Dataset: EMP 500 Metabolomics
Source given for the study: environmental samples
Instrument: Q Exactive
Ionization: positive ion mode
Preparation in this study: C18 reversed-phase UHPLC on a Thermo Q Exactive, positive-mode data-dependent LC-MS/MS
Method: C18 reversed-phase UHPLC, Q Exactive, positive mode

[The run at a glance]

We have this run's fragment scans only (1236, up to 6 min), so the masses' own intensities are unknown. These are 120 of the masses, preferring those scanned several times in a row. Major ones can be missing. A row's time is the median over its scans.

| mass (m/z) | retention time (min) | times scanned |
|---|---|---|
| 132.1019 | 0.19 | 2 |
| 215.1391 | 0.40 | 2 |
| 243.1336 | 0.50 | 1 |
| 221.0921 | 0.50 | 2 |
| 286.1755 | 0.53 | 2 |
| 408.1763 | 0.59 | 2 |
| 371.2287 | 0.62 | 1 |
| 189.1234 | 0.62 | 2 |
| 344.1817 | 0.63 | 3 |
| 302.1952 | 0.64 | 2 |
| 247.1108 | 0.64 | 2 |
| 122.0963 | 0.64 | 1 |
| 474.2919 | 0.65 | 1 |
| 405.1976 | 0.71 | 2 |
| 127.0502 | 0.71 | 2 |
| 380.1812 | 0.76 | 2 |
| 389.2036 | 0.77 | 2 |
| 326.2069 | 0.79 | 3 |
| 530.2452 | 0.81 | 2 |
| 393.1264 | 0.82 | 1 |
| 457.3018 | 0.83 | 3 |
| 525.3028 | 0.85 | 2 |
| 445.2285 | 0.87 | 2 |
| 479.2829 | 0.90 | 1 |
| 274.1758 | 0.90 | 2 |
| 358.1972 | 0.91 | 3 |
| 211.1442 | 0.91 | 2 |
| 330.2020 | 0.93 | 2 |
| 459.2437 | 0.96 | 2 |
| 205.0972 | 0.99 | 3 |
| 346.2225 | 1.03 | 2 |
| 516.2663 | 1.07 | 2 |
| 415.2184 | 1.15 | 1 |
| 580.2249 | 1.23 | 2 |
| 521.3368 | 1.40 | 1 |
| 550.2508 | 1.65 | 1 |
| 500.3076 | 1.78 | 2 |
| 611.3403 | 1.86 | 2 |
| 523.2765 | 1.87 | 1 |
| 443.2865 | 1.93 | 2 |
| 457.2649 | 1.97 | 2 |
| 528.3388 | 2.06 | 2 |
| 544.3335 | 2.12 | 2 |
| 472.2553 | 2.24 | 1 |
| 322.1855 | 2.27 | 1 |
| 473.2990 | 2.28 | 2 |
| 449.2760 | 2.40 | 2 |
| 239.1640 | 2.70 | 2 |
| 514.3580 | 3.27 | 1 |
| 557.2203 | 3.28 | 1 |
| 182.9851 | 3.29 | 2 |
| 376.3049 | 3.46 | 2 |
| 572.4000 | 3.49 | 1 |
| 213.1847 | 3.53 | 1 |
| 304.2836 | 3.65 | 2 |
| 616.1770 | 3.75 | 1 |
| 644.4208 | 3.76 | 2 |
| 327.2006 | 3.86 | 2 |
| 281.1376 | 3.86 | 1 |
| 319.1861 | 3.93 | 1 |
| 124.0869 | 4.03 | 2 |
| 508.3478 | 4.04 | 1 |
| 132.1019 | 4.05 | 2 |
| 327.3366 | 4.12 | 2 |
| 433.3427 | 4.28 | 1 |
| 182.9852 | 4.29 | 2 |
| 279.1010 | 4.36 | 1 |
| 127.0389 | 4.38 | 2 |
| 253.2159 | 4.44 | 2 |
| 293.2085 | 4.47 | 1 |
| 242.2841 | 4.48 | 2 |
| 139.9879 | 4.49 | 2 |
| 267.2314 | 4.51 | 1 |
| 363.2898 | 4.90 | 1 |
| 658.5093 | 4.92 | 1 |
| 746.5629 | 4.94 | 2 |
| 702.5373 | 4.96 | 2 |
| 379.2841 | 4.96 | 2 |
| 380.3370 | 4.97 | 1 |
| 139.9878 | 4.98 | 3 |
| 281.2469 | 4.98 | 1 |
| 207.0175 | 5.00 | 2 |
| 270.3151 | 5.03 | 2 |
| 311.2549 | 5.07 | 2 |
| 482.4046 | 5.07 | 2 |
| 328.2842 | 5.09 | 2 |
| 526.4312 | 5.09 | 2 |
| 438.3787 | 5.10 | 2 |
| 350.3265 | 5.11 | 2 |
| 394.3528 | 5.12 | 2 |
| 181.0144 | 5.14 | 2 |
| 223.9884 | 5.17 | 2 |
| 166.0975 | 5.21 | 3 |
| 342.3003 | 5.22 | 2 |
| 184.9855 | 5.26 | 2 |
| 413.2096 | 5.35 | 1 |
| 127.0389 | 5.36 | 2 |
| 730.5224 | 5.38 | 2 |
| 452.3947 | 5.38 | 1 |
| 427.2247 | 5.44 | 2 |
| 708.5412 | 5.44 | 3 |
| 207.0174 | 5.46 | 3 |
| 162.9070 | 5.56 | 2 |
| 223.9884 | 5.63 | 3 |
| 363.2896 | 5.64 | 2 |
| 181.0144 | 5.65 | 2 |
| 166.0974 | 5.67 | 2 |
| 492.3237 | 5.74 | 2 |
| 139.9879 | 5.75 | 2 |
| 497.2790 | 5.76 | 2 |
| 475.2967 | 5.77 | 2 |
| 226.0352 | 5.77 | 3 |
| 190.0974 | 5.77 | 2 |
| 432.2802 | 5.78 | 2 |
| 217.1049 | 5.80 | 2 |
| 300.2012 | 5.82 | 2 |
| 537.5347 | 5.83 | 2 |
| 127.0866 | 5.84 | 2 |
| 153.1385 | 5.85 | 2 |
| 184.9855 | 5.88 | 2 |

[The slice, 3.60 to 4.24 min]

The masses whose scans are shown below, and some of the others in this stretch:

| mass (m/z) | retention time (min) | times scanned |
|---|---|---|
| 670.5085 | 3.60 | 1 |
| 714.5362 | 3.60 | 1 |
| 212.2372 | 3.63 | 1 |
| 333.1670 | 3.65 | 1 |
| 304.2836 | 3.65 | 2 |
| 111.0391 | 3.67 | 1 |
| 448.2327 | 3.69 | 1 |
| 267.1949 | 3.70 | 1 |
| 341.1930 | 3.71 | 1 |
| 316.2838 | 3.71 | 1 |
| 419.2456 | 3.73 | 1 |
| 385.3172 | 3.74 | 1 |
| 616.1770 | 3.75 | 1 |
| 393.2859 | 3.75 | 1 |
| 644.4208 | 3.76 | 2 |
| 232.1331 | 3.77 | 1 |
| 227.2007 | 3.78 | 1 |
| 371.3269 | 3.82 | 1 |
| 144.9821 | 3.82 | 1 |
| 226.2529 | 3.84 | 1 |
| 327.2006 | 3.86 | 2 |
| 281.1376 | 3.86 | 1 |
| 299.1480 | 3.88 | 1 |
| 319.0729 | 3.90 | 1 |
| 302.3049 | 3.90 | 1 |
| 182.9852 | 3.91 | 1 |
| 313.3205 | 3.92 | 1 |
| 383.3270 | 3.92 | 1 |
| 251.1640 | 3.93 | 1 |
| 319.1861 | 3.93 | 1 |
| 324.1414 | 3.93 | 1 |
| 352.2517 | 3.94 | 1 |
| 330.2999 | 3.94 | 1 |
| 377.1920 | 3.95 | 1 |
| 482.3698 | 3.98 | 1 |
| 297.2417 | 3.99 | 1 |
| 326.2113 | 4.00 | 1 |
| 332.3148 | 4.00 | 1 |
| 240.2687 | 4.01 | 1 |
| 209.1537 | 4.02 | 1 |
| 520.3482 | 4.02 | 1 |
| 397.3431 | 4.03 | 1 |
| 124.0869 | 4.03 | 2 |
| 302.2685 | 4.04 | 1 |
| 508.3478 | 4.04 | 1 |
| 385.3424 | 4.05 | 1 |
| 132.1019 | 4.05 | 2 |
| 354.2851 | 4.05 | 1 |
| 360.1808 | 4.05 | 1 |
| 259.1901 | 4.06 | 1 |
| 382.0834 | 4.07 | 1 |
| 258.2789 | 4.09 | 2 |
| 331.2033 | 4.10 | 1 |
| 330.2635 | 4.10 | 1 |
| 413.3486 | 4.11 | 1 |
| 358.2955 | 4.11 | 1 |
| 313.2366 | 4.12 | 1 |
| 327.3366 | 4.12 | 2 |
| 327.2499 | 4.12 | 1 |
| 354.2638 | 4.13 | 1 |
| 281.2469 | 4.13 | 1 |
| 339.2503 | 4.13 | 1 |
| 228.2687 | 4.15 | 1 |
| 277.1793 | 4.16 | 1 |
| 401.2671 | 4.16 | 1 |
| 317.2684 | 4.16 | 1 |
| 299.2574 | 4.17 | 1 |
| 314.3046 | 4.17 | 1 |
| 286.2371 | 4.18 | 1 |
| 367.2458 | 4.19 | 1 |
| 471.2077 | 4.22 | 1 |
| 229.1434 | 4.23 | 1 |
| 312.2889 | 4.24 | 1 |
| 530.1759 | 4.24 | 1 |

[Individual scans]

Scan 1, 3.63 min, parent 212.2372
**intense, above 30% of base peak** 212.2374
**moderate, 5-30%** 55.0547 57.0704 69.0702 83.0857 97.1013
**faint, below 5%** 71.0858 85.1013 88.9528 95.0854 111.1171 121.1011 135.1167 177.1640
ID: Ion formula C14H30N+; adduct and structure open. May be an in-source fragment. Confidence 1.00.
Peak formulas, by exact mass:
  55.0547: C4H7+
  57.0704: C4H9+
  69.0702: C5H9+
  71.0858: C5H11+
  83.0857: C6H11+
  85.1013: C6H13+
  95.0854: C7H11+
  97.1013: C7H13+
  111.1171: C8H15+
  212.2374: C14H30N+ (precursor)

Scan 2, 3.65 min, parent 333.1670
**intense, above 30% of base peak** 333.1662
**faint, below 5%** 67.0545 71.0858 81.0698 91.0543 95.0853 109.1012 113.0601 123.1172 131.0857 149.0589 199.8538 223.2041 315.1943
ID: Ion formula C17H26NaO5+; adduct and structure open. This ion alone may not settle the call. Confidence 0.90.
Peak formulas, by exact mass:
  67.0545: C5H7+
  71.0858: C5H11+
  81.0698: C6H9+
  91.0543: C7H7+
  95.0853: C7H11+
  109.1012: C8H13+
  113.0601: C6H9O2+
  123.1172: C9H15+
  131.0857: C10H11+
  149.0589: C9H9O2+
  333.1662: C17H26NaO5+ (precursor)

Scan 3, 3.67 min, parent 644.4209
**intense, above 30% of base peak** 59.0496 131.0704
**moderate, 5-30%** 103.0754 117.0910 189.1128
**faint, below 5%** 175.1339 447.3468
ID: Likely formula C30H58O13 ([M+NH4]+, ion C30H62NO13+). Confidence 0.89.
Peak formulas, by exact mass:
  59.0496: C3H7O+
  103.0754: C5H11O2+
  117.0910: C6H13O2+
  131.0704: C6H11O3+
  175.1339: C9H19O3+
  189.1128: C9H17O4+

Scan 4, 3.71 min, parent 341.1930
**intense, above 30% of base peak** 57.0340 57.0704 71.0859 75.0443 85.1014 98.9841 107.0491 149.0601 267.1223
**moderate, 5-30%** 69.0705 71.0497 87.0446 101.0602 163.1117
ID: Likely formula C18H28O6 ([M+H]+, ion C18H29O6+). Confidence 0.87.
Candidates for C18H28O6 [M+H]+, with the chance of each:
  CC(C)(C)c1cc(CCC(=O)OCC(CO)(CO)CO)ccc1O (in silico) 0.21
  not listed 0.79
Peak formulas, by exact mass:
  57.0340: C3H5O+
  57.0704: C4H9+
  69.0705: C5H9+
  71.0497: C4H7O+
  71.0859: C5H11+
  75.0443: C3H7O2+
  85.1014: C6H13+
  87.0446: C4H7O2+
  101.0602: C5H9O2+
  107.0491: C7H7O+
  149.0601: C9H9O2+
  163.1117: C11H15O+
  267.1223: C14H19O5+

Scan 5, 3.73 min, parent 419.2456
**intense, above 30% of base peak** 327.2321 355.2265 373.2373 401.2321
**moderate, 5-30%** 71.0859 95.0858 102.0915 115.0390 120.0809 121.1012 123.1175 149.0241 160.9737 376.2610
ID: Small ions: 123.1175 C9H15+, 121.1012 C9H13+, 120.0809 C8H10N+, 115.0390 C5H7O3+, 102.0915 C5H12NO+, 95.0858 C7H11+, 71.0859 C5H11+. Possible markers: 120.0809 (phenylalanine immonium). Formula candidates: C22H32FN4O3+, score 0.11.

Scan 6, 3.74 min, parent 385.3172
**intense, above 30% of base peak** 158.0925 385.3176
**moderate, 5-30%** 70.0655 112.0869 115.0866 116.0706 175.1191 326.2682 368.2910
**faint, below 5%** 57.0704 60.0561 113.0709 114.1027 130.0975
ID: Level 2: C14:0 N-Acyl Arginine | C20H40N4O3 | [M+H]+ | CCCCCCCCCCCCCC(=O)NC(CCCN=C(N)N)C(=O)O Branching and double-bond position are not determined by this spectrum.
Peak formulas, by exact mass:
  57.0704: C4H9+
  70.0655: C4H8N+
  112.0869: C5H10N3+
  113.0709: C5H9N2O+
  114.1027: C5H12N3+
  115.0866: C5H11N2O+
  116.0706: C5H10NO2+
  130.0975: C5H12N3O+
  158.0925: C6H12N3O2+
  175.1191: C6H15N4O2+
  326.2682: C19H36NO3+
  368.2910: C20H38N3O3+
  385.3176: C20H41N4O3+ (precursor)

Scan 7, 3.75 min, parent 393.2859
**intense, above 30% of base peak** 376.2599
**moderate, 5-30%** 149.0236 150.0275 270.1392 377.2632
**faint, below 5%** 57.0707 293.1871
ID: Tentative composition C21H37N4O3+. Confidence 0.64.
Candidates for C21H33N3O3 [M+NH4]+, with the chance of each:
  CC(C)(C)C(=O)Nc1cc(NC(=O)C(C)(C)C)cc(NC(=O)C(C)(C)C)c1 0.25
  not listed 0.75
Peak formulas, by exact mass:
  57.0707: C4H9+
  149.0236: C8H5O3+
  293.1871: C16H25N2O3+
  376.2599: C21H34N3O3+

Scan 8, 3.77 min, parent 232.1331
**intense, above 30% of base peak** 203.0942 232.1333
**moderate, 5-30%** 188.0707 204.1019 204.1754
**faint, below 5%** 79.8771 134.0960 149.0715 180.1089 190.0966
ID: [M+H]+ of C14H17NO2, probably 7-Diethylamino-4-methylcoumarin, CCN(CC)c1ccc2c(C)cc(=O)oc2c1. Confidence 0.84.
Candidates for C14H17NO2 [M+H]+, with the chance of each:
  7-Diethylamino-4-methylcoumarin, CCN(CC)c1ccc2c(C)cc(=O)oc2c1 0.84
  not listed 0.16
Peak formulas, by exact mass:
  188.0707: C11H10NO2+
  203.0942: C12H13NO2+•
  204.1019: C12H14NO2+
  232.1333: C14H18NO2+ (precursor)

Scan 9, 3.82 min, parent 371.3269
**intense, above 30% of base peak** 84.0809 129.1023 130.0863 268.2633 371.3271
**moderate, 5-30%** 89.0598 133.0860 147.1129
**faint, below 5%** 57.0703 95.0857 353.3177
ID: [M+H]+ of C21H42N2O3; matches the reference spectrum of CCCCCCCCCCCCCCC(=O)NC(CCCCN)C(=O)O. Chain isomers are possible.
Peak formulas, by exact mass:
  84.0809: C5H10N+
  95.0857: C7H11+
  129.1023: C6H13N2O+
  130.0863: C6H12NO2+
  147.1129: C6H15N2O2+
  268.2633: C17H34NO+
  353.3177: C21H41N2O2+
  371.3271: C21H43N2O3+ (precursor)

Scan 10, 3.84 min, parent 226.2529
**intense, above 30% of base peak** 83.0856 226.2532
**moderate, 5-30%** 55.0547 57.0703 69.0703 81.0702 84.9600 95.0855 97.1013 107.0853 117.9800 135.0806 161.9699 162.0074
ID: Tentative composition C15H32N+.

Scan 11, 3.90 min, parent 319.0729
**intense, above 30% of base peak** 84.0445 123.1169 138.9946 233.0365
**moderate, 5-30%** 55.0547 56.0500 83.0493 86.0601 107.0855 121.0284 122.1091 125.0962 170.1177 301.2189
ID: [M+H]+ of C17H15ClO4: Fenofibric acid, CC(C)(Oc1ccc(C(=O)c2ccc(Cl)cc2)cc1)C(=O)O, or an isomer much like it. Confidence 0.97.
Candidates for C17H15ClO4 [M+H]+, with the chance of each:
  Fenofibric acid, CC(C)(Oc1ccc(C(=O)c2ccc(Cl)cc2)cc1)C(=O)O 0.48
  not listed 0.52
Peak formulas, by exact mass:
  55.0547: C4H7+
  83.0493: C5H7O+
  107.0855: C8H11+
  121.0284: C7H5O2+
  138.9946: C7H4ClO+
  233.0365: C13H10ClO2+

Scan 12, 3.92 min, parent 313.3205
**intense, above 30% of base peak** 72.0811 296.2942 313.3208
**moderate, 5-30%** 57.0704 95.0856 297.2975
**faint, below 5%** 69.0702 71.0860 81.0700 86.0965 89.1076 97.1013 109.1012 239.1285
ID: Likely formula C19H40N2O ([M+H]+, ion C19H41N2O+). Confidence 0.96.
Peak formulas, by exact mass:
  57.0704: C4H9+
  71.0860: C5H11+
  72.0811: C4H10N+
  81.0700: C6H9+
  95.0856: C7H11+
  109.1012: C8H13+
  296.2942: C19H38NO+
  313.3208: C19H41N2O+ (precursor)

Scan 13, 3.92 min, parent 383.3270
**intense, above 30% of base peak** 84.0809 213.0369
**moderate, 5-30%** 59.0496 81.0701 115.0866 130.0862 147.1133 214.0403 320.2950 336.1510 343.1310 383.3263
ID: Likely formula C22H42N2O3 ([M+H]+, ion C22H43N2O3+). Confidence 0.87. Class: Carboxylic acids and derivatives.
Peak formulas, by exact mass:
  59.0496: C3H7O+
  81.0701: C6H9+
  84.0809: C5H10N+
  115.0866: C5H11N2O+
  130.0862: C6H12NO2+
  147.1133: C6H15N2O2+
  320.2950: C21H38NO+
  383.3263: C22H43N2O3+ (precursor)

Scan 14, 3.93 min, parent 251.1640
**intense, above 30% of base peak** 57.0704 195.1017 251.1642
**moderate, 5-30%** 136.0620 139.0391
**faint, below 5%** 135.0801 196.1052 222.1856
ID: [M+H]+, C15H22O3, CC(C)(C)c1cc(C(=O)O)cc(C(C)(C)C)c1O, 3,5-Di-Tert-Butyl-4-Hydroxybenzoic Acid [level 2].
Peak formulas, by exact mass:
  57.0704: C4H9+ from *C(C)(C)C
  139.0391: C7H7O3+
  195.1017: C11H15O3+ from *c1cc(C(=O)O)cc(C(C)(C)C)c1O
  251.1642: C15H23O3+ (precursor)

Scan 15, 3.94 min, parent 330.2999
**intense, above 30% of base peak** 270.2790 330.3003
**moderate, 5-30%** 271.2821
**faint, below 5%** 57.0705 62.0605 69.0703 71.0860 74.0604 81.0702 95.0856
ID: Ion formula C19H40NO3+; adduct and structure open. Confidence 0.99.
Peak formulas, by exact mass:
  57.0705: C4H9+
  71.0860: C5H11+
  74.0604: C3H8NO+
  81.0702: C6H9+
  95.0856: C7H11+
  270.2790: C17H36NO+
  330.3003: C19H40NO3+ (precursor)

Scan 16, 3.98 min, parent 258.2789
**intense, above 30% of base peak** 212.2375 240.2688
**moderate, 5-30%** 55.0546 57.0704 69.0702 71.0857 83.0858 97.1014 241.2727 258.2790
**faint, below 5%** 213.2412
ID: Likely formula C16H35NO ([M+H]+, ion C16H36NO+). Confidence 0.97.
Candidates for C16H35NO [M+H]+, with the chance of each:
  1-aminohexadecan-2-ol, CCCCCCCCCCCCCCC(O)CN 0.22
  CCCCCCCCCCCCC(O)CCCN (in silico) 0.03
  not listed 0.75
Peak formulas, by exact mass:
  55.0546: C4H7+
  57.0704: C4H9+
  69.0702: C5H9+
  71.0857: C5H11+
  83.0858: C6H11+
  97.1014: C7H13+
  212.2375: C14H30N+
  240.2688: C16H34N+
  258.2790: C16H36NO+ (precursor)

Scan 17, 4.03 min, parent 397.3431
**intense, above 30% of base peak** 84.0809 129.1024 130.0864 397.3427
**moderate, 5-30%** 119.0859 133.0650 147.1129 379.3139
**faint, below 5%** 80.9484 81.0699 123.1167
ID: Level 3: C23H44N2O3 | [M+H]+ | FA 17:1 amide of lysine or isomer.
Peak formulas, by exact mass:
  81.0699: C6H9+
  84.0809: C5H10N+
  129.1024: C6H13N2O+
  130.0864: C6H12NO2+
  147.1129: C6H15N2O2+
  397.3427: C23H45N2O3+ (precursor)

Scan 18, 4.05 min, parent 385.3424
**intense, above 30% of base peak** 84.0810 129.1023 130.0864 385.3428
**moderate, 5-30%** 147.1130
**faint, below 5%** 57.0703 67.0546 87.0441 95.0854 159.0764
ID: C22H44N2O3, seen as [M+H]+. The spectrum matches Lys-C16:0, CCCCCCCCCCCCCCCC(=O)NC(CCCCN)C(=O)O (MSI level 2). Ambiguous: CCCCCCCCCCCCCCCC(=O)NCCCCC(N)C(=O)O fits too.
Peak formulas, by exact mass:
  57.0703: C4H9+
  67.0546: C5H7+
  84.0810: C5H10N+
  95.0854: C7H11+
  129.1023: C6H13N2O+
  130.0864: C6H12NO2+
  147.1130: C6H15N2O2+
  385.3428: C22H45N2O3+ (precursor)

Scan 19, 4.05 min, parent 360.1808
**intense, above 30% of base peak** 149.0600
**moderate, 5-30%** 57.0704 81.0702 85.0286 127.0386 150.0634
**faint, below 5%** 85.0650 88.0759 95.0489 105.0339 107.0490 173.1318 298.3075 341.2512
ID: Tentative composition C20H26NO5+. Confidence 0.53.
Peak formulas, by exact mass:
  57.0704: C4H9+
  81.0702: C6H9+
  85.0286: C4H5O2+
  105.0339: C7H5O+
  127.0386: C6H7O3+
  149.0600: C9H9O2+
  173.1318: C13H17+

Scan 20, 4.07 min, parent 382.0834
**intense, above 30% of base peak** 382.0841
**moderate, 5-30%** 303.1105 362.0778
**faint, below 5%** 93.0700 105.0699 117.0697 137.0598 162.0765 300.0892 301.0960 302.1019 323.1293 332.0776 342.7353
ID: [M+H]+ of C17H14F3N3O2S. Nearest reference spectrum celecoxib, Cc1ccc(-c2cc(C(F)(F)F)nn2-c2ccc(S(N)(=O)=O)cc2)cc1; the fit is partial, so an isomer is as likely.
Peak formulas, by exact mass:
  117.0697: C9H9+
  300.0892: C14H15F3N2S+•
  301.0960: C17H12F3N2+
  302.1019: C17H13F3N2+•
  303.1105: C17H14F3N2+
  362.0778: C17H14F2N3O2S+
  382.0841: C17H15F3N3O2S+ (precursor)

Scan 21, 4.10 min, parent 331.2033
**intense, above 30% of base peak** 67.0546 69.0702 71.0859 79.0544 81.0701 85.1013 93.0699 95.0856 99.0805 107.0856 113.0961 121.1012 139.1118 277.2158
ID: Small ions: 139.1118 C9H15O+, 121.1012 C9H13+, 107.0856 C8H11+, 99.0805 C6H11O+, 95.0856 C7H11+, 93.0699 C7H9+, 85.1013 C6H13+, 81.0701 C6H9+, 79.0544 C6H7+, 71.0859 C5H11+, 69.0702 C5H9+, 67.0546 C5H7+. Formula candidates: C17H32O4P+, score 0.15; C19H32KO2+, score 0.09.

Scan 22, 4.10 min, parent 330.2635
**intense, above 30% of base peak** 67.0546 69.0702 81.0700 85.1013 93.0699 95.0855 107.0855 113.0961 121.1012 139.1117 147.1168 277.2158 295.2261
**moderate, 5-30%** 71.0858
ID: Tentatively CCCCCC1OC1CC1OC1CCCCCCCC(=O)O or a related isomer (C18H32O4, [M+NH4]+). Confidence 0.52.
Candidates for C18H32O4 [M+NH4]+, with the chance of each:
  CCCCCC1OC1CC1OC1CCCCCCCC(=O)O 0.41
  not listed 0.59
Peak formulas, by exact mass:
  67.0546: C5H7+
  69.0702: C5H9+
  71.0858: C5H11+
  81.0700: C6H9+
  85.1013: C6H13+
  93.0699: C7H9+
  95.0855: C7H11+
  107.0855: C8H11+
  113.0961: C7H13O+
  121.1012: C9H13+
  139.1117: C9H15O+
  147.1168: C11H15+
  277.2158: C18H29O2+
  295.2261: C18H31O3+

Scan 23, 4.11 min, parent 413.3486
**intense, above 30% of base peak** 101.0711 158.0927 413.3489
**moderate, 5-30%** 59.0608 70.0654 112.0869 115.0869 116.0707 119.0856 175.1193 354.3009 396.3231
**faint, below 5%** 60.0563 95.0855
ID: Formula C22H44N4O3, ion [M+H]+. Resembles C16:0 N-Acyl Arginine (CCCCCCCCCCCCCCCC(=O)NC(CCCN=C(N)N)C(=O)O) but not peak for peak; possibly an isomer. Chain isomers are possible.
Peak formulas, by exact mass:
  70.0654: C4H8N+
  95.0855: C7H11+
  112.0869: C5H10N3+
  115.0869: C5H11N2O+
  116.0707: C5H10NO2+
  158.0927: C6H12N3O2+
  175.1193: C6H15N4O2+
  354.3009: C21H40NO3+
  396.3231: C22H42N3O3+
  413.3489: C22H45N4O3+ (precursor)

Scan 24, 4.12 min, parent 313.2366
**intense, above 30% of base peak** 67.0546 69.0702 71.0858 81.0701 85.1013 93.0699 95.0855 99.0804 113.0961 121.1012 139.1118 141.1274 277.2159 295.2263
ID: Comes out with scan 22, and the two masses fit one molecule, C18H32O4, as [M+NH4]+ there and [M+H]+ here. So this ion is probably C18H33O4+.
Peak formulas, by exact mass:
  67.0546: C5H7+
  69.0702: C5H9+
  71.0858: C5H11+
  81.0701: C6H9+
  85.1013: C6H13+
  93.0699: C7H9+
  95.0855: C7H11+
  99.0804: C6H11O+
  113.0961: C7H13O+
  121.1012: C9H13+
  139.1118: C9H15O+
  277.2159: C18H29O2+
  295.2263: C18H31O3+

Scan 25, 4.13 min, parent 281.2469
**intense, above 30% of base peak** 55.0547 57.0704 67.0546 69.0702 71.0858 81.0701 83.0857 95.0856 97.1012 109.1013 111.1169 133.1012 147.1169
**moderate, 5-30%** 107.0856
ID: Ion formula C18H33O2+; adduct and structure open. Confidence 1.00.
Peak formulas, by exact mass:
  55.0547: C4H7+
  57.0704: C4H9+
  67.0546: C5H7+
  69.0702: C5H9+
  71.0858: C5H11+
  81.0701: C6H9+
  83.0857: C6H11+
  95.0856: C7H11+
  97.1012: C7H13+
  107.0856: C8H11+
  109.1013: C8H13+
  111.1169: C8H15+
  133.1012: C10H13+
  147.1169: C11H15+

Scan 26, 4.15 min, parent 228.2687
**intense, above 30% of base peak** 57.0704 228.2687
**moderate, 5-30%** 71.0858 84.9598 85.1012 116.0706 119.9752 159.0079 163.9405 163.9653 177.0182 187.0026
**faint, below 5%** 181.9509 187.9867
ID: Ion formula C15H34N+; adduct and structure open. Confidence 1.00.
Peak formulas, by exact mass:
  57.0704: C4H9+
  71.0858: C5H11+
  85.1012: C6H13+
  228.2687: C15H34N+ (precursor)

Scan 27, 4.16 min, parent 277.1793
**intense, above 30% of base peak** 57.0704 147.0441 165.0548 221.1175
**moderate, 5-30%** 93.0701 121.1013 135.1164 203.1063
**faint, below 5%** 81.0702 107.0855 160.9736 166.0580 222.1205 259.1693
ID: Ion formula C17H25O3+; adduct and structure open. Confidence 1.00.
Peak formulas, by exact mass:
  57.0704: C4H9+
  93.0701: C7H9+
  107.0855: C8H11+
  121.1013: C9H13+
  135.1164: C10H15+
  147.0441: C9H7O2+
  165.0548: C9H9O3+
  203.1063: C13H15O2+
  221.1175: C13H17O3+
  259.1693: C17H23O2+

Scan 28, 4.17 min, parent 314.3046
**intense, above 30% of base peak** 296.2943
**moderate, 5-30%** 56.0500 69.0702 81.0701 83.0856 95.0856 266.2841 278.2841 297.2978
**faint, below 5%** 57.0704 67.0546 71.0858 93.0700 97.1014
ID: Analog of SPB 17:1;O2; mass difference +28.0313, +C2H4. (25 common, 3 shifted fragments) Ion C19H40NO2+, neutral C19H39NO2. Reads as C2H4 more (chain two carbons longer, or two methyls). Treat the relationship as a lead only.
Peak formulas, by exact mass:
  56.0500: C3H6N+
  57.0704: C4H9+
  67.0546: C5H7+
  69.0702: C5H9+
  71.0858: C5H11+
  81.0701: C6H9+
  83.0856: C6H11+
  93.0700: C7H9+
  95.0856: C7H11+
  97.1014: C7H13+
  266.2841: C18H36N+
  278.2841: C19H36N+
  296.2943: C19H38NO+

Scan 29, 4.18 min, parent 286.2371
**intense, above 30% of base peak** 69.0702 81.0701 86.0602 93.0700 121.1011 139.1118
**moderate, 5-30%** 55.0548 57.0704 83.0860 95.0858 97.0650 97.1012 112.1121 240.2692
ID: Ion formula C16H32NO3+; adduct and structure open. Confidence 0.99.
Peak formulas, by exact mass:
  55.0548: C4H7+
  57.0704: C4H9+
  69.0702: C5H9+
  81.0701: C6H9+
  83.0860: C6H11+
  93.0700: C7H9+
  95.0858: C7H11+
  97.0650: C6H9O+
  97.1012: C7H13+
  121.1011: C9H13+
  139.1118: C9H15O+

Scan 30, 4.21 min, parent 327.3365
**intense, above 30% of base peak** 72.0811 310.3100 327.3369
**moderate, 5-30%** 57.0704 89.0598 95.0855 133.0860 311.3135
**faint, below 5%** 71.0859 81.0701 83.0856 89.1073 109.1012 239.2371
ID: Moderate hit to palmitoylputrescine, CCCCCCCCCCCCCCCC(=O)NCCCCN; C20H42N2O as [M+H]+. The formula is firmer than the structure. The spectrum does not place double bonds or branches.
Peak formulas, by exact mass:
  71.0859: C5H11+
  72.0811: C4H10N+
  81.0701: C6H9+
  83.0856: C6H11+
  89.1073: C4H13N2+
  95.0855: C7H11+
  109.1012: C8H13+
  239.2371: C16H31O+
  310.3100: C20H40NO+
  327.3369: C20H43N2O+ (precursor)

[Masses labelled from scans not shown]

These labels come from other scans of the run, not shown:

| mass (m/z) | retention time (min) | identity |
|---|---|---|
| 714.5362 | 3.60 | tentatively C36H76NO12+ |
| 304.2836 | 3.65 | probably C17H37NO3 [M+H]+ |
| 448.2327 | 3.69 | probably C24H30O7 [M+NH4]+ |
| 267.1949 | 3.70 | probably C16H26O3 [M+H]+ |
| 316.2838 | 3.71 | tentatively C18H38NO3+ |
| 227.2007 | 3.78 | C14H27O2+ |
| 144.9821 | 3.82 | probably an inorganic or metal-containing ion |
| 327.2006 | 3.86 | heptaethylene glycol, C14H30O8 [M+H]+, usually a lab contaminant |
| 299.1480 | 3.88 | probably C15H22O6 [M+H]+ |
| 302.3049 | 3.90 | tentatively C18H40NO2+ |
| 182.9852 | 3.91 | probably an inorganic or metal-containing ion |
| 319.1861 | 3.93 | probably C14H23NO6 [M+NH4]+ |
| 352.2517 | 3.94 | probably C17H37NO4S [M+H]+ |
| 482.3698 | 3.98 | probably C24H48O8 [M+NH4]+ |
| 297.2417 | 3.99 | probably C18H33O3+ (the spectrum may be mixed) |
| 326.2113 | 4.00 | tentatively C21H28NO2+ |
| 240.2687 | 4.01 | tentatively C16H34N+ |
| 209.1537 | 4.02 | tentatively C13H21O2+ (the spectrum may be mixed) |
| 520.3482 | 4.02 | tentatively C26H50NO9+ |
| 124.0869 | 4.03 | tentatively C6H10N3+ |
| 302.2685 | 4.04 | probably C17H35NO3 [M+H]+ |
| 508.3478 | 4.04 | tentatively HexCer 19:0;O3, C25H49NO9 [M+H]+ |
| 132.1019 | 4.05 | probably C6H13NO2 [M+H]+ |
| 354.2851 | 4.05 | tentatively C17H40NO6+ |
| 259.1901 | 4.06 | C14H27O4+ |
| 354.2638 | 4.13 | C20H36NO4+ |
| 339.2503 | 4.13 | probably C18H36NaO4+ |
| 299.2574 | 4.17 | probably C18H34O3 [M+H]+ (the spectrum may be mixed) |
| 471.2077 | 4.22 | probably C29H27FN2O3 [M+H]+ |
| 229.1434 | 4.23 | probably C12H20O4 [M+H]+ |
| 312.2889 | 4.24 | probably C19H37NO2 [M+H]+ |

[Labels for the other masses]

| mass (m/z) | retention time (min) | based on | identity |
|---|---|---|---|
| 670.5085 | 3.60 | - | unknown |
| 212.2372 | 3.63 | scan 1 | C14H30N+ |
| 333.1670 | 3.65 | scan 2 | probably C17H26NaO5+ |
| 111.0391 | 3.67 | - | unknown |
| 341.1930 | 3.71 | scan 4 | probably C18H28O6 [M+H]+ |
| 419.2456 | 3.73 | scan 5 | unknown |
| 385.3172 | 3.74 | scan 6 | putatively C14:0 N-Acyl Arginine or an isomer, C20H40N4O3 [M+H]+ |
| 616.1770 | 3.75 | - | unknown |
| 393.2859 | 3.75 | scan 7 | tentatively C21H37N4O3+ |
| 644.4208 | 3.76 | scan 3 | probably C30H58O13 [M+NH4]+ |
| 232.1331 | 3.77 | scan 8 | likely 7-Diethylamino-4-methylcoumarin, C14H17NO2 [M+H]+, usually a lab contaminant |
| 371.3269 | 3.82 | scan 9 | putatively CCCCCCCCCCCCCCC(=O)NC(CCCCN)C(=O)O or an isomer, C21H42N2O3 [M+H]+ |
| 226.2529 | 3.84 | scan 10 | tentatively C15H32N+ |
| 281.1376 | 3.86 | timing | probably [M+H-H2O]+ of the molecule that gives 299.1480 (C15H22O6) |
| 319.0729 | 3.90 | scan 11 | Fenofibric acid or an isomer, C17H15ClO4 [M+H]+ |
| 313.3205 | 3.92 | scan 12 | probably C19H40N2O [M+H]+ |
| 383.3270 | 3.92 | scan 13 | probably C22H42N2O3 [M+H]+ |
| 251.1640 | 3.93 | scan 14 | putatively 3,5-Di-Tert-Butyl-4-Hydroxybenzoic Acid, C15H22O3 [M+H]+, usually a lab contaminant |
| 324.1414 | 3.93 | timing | probably [M+Na]+ of the molecule that gives 319.1861 (C14H23NO6) |
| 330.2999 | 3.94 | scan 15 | C19H40NO3+ |
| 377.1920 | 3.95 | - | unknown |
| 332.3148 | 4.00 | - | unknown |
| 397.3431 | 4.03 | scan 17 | tentatively FA 17:1 amide of lysine or an isomer, C23H44N2O3 [M+H]+ |
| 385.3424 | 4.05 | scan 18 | putatively Lys-C16:0 or an isomer, C22H44N2O3 [M+H]+ |
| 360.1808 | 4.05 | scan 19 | tentatively C20H26NO5+ |
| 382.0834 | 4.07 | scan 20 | tentatively celecoxib or an isomer, C17H14F3N3O2S [M+H]+ |
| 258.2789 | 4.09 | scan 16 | probably C16H35NO [M+H]+ |
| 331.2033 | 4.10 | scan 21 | unknown |
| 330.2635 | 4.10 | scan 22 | tentatively CCCCCC1OC1CC1OC1CCCCCCCC(=O)O or an isomer, C18H32O4 [M+NH4]+ |
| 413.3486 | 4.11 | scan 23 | tentatively C16:0 N-Acyl Arginine or an isomer, C22H44N4O3 [M+H]+ |
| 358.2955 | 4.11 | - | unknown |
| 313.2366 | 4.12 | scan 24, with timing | probably [M+H]+ of the molecule that gives 330.2635 (tentatively CCCCCC1OC1CC1OC1CCCCCCCC(=O)O or an isomer) |
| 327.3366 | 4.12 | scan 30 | tentatively palmitoylputrescine or an isomer, C20H42N2O [M+H]+ |
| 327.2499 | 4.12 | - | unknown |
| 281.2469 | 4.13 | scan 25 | C18H33O2+ |
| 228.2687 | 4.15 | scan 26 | C15H34N+ |
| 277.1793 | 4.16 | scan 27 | C17H25O3+ |
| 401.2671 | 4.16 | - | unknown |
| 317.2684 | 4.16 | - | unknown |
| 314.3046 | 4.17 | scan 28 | C19H40NO2+ |
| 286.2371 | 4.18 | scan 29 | C16H32NO3+ |
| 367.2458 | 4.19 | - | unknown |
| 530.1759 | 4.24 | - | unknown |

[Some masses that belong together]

- At 3.88 min, 2 masses probably come from one molecule, C15H22O6: 299.1480 [M+H]+ and 281.1376 [M+H-H2O]+.
- At 3.93 min, 2 masses probably come from one molecule, C14H23NO6: 319.1861 [M+NH4]+ and 324.1414 [M+Na]+.
- At 4.10 min, 2 masses probably come from one molecule, tentatively CCCCCC1OC1CC1OC1CCCCCCCC(=O)O or an isomer (C18H32O4): 330.2635 [M+NH4]+ and 313.2366 [M+H]+.